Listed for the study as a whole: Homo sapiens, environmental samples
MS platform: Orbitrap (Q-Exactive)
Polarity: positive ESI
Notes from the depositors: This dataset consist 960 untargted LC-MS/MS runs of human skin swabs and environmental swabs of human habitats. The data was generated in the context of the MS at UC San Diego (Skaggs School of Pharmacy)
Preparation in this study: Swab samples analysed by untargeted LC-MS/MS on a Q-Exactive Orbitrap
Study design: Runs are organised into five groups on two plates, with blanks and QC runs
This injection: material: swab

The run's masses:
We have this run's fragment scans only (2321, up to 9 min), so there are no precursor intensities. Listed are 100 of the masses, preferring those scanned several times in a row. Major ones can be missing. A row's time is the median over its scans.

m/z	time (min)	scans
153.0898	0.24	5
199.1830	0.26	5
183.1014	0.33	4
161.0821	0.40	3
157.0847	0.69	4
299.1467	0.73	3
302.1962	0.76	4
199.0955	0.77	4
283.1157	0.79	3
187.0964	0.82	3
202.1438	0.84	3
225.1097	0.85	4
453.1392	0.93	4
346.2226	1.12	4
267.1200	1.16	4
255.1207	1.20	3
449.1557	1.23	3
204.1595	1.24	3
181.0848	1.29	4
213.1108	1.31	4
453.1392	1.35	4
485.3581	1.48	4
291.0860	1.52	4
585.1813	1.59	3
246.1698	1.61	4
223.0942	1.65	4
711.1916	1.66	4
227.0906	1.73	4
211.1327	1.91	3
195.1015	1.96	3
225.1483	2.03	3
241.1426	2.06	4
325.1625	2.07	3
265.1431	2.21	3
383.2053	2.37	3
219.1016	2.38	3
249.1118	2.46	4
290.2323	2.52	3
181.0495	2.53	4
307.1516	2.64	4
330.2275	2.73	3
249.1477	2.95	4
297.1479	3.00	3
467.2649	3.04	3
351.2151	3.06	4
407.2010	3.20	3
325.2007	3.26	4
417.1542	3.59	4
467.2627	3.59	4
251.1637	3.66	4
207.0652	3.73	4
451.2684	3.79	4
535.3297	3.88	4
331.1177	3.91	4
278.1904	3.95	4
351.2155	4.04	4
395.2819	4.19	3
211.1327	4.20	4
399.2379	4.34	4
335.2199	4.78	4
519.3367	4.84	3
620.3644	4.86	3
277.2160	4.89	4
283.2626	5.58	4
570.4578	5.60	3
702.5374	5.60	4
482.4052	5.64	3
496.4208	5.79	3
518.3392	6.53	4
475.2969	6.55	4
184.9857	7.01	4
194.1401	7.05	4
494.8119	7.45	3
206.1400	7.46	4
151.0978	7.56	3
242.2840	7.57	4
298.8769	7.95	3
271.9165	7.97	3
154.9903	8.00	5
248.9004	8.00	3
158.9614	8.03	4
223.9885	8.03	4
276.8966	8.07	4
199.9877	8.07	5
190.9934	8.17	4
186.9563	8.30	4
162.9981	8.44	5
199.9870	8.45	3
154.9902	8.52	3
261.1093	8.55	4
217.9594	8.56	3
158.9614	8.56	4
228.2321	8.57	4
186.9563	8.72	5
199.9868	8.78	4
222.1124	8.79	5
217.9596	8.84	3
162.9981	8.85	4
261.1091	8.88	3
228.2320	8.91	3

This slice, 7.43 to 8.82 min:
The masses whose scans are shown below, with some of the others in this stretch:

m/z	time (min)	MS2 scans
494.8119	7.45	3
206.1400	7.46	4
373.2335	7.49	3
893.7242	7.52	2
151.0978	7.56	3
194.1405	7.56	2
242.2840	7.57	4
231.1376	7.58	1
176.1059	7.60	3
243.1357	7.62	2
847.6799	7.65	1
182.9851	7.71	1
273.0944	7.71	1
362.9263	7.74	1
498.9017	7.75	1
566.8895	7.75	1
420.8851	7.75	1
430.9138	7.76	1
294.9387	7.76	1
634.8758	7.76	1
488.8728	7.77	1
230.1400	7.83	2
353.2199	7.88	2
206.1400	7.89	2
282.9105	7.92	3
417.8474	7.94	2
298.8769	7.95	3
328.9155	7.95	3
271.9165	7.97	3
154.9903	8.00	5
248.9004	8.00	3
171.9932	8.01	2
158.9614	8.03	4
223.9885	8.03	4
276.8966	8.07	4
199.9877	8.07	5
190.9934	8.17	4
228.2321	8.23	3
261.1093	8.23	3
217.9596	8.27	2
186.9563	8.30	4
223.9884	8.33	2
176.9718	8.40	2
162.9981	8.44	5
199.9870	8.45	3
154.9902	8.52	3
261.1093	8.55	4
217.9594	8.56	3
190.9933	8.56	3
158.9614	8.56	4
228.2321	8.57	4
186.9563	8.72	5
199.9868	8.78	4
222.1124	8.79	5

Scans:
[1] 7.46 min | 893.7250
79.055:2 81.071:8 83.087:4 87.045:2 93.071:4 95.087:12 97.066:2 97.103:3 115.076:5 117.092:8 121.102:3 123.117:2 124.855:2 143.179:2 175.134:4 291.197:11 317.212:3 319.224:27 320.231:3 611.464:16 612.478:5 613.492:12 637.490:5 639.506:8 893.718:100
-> Fragments with one fitting formula: 143.179 C10H23+, 123.117 C9H15+, 115.076 C6H11O2+. Formula: undetermined. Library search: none.

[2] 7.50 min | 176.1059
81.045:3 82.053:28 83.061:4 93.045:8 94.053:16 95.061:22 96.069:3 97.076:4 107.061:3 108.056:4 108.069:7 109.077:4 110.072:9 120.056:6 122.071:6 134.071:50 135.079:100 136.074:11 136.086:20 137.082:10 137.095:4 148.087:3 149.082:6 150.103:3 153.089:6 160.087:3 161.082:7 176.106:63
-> Best ion formula, uncertain: C11H14NO+. A better scan would help confirm this.

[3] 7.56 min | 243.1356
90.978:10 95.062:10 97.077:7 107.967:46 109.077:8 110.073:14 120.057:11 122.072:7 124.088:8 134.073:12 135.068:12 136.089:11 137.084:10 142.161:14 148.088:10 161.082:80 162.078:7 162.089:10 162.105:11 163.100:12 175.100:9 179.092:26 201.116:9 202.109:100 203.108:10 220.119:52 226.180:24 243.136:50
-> Composition C12H15N6+; not identified further. Another ion of the same compound would help confirm this.

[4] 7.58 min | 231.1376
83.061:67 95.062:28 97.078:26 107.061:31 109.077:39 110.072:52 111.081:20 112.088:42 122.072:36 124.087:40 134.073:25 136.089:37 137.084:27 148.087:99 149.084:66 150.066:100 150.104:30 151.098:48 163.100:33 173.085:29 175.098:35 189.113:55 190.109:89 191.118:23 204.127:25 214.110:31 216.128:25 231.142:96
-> Losses from the precursor: NH3 to 214.110, HCN to 204.127. Fragments with one fitting formula: 124.087 C6H10N3+, 111.081 C7H11O+, 109.077 C6H9N2+, 83.061 C4H7N2+. Formula: undetermined. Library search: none.

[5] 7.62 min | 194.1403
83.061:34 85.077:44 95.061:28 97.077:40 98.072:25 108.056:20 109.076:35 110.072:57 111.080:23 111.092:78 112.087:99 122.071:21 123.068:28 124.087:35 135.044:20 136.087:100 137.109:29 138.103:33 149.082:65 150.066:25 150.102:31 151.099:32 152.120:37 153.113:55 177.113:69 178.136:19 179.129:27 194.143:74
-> Losses from the precursor: NH3 to 177.113, C2H7N to 149.082. Tentative formulas, best first: C9H16N5+, score 0.89. Top candidate: [M+H]+ of C9H15N5. Under C9H16N5+: peaks explained: 153.113 C7H13N4+, 150.102 C8H12N3+, 149.082 C7H9N4+, 138.103 C7H12N3+, 136.087 C7H10N3+, 124.087 C6H10N3+, 122.071 C6H8N3+, 112.087 C5H10N3+, 111.092 C6H11N2+, 110.072 C5H8N3+, 109.076 C6H9N2+, 108.056 C5H6N3+, 98.072 C4H8N3+, 97.077 C5H9N2+, 95.061 C5H7N2+, 85.077 C4H9N2+, 83.061 C4H7N2+. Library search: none.

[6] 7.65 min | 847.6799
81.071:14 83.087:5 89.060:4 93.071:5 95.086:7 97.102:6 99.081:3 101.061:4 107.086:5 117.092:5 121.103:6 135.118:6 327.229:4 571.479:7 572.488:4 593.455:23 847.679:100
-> C55H91O6+; most likely C55H90O6 as [M+H]+. No structure assigned.
Fragment ions: 847.679 = precursor | 593.455 = C39H61O4+ | 135.118 = C10H15+ | 107.086 = C8H11+ | 99.081 = C6H11O+ | 97.102 = C7H13+ | 95.086 = C7H11+ | 83.087 = C6H11+

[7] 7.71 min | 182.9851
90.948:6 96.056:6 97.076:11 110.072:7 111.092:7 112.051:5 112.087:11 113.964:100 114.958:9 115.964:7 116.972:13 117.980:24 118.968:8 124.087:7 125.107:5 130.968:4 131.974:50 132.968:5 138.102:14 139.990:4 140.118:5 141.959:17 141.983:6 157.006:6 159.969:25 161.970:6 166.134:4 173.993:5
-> Reads as inorganic or metal-containing ion.

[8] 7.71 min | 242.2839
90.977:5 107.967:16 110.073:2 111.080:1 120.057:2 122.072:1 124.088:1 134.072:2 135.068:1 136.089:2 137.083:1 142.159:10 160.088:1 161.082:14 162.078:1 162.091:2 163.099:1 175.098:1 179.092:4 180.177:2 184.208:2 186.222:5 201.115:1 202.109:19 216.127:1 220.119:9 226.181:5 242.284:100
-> Best ion formula, uncertain: C16H36N+.

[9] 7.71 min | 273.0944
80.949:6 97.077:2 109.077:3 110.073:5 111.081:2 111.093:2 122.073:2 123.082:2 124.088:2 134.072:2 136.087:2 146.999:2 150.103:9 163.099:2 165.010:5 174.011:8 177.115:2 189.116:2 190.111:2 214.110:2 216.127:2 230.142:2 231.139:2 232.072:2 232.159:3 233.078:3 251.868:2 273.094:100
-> Fragments with one fitting formula: 150.103 C8H12N3+, 111.081 C7H11O+. Formula: undetermined. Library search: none.

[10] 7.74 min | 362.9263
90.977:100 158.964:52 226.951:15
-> Reads as salt cluster ion.

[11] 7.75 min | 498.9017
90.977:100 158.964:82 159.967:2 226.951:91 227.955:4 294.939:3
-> Reads as salt cluster ion.

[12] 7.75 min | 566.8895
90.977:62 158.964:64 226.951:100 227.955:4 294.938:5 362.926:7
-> Reads as salt cluster ion.

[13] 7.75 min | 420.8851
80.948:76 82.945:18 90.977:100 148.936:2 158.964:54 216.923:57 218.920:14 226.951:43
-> Reads as inorganic or metal-containing ion.

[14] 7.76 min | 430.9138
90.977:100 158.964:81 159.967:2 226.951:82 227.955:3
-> Reads as salt cluster ion.

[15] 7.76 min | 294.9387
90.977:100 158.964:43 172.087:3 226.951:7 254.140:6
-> Reads as salt cluster ion.

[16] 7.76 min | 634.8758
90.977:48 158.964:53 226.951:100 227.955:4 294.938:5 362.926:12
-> Reads as salt cluster ion.

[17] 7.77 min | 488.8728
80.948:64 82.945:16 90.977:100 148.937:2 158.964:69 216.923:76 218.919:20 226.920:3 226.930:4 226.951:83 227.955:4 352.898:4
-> Reads as inorganic or metal-containing ion.

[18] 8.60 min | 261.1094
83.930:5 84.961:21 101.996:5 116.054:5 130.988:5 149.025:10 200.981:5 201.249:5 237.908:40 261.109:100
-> Reads as inorganic or metal-containing ion. A better scan would help confirm this.

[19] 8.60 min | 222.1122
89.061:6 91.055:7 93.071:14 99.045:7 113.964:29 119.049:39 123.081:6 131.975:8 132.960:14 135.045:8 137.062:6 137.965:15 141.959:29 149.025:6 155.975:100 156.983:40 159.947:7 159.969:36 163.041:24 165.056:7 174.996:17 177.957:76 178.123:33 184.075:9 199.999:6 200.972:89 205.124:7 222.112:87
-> Composition C12H16NO3+; not identified further. A better scan would help confirm this. Some main peaks are unassigned, so the spectrum may be mixed.

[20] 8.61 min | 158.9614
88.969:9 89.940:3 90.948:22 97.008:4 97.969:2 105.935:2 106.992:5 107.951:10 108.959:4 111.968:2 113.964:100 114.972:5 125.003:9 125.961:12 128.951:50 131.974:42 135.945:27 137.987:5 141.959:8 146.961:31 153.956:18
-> Reads as salt cluster ion.

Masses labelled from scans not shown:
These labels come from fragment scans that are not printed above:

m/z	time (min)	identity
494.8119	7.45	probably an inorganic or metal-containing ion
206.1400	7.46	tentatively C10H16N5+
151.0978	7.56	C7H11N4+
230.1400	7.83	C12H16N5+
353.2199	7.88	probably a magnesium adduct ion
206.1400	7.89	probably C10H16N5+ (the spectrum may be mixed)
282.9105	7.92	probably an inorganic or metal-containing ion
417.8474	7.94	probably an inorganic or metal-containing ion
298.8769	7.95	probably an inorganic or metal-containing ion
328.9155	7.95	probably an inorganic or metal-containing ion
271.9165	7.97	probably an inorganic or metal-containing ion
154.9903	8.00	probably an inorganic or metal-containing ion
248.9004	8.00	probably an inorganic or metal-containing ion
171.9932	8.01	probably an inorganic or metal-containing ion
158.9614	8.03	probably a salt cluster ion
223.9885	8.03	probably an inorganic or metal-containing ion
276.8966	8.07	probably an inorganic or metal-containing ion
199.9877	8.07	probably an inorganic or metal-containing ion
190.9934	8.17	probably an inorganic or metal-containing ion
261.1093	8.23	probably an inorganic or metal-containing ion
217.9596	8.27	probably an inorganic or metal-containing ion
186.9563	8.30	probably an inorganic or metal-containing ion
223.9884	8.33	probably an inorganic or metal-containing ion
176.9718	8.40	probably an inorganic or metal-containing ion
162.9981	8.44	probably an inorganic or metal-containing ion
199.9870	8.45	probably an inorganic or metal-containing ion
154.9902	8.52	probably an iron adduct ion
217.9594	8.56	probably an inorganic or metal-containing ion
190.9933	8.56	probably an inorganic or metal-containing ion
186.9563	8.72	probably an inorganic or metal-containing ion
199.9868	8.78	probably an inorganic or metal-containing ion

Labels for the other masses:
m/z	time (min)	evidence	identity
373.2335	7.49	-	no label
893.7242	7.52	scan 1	no label
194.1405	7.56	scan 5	no label
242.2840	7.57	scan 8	tentatively C16H36N+
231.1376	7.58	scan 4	no label
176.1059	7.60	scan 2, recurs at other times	tentatively C11H14NO+ (perhaps background, or a peak's tail)
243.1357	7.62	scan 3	probably C12H15N6+
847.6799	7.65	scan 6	probably C55H90O6 [M+H]+
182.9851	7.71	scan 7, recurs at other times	probably an inorganic or metal-containing ion (perhaps background, or a peak's tail)
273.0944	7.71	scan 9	no label
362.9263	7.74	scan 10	probably a salt cluster ion
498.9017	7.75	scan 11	probably a salt cluster ion
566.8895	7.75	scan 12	probably a salt cluster ion
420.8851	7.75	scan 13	probably an inorganic or metal-containing ion
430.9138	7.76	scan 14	probably a salt cluster ion
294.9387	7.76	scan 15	probably a salt cluster ion
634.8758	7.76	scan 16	probably a salt cluster ion
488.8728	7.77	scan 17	probably an inorganic or metal-containing ion
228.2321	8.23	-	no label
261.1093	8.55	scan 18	probably an inorganic or metal-containing ion
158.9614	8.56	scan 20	probably a salt cluster ion
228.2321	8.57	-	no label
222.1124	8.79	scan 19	probably C12H16NO3+ (the spectrum may be mixed)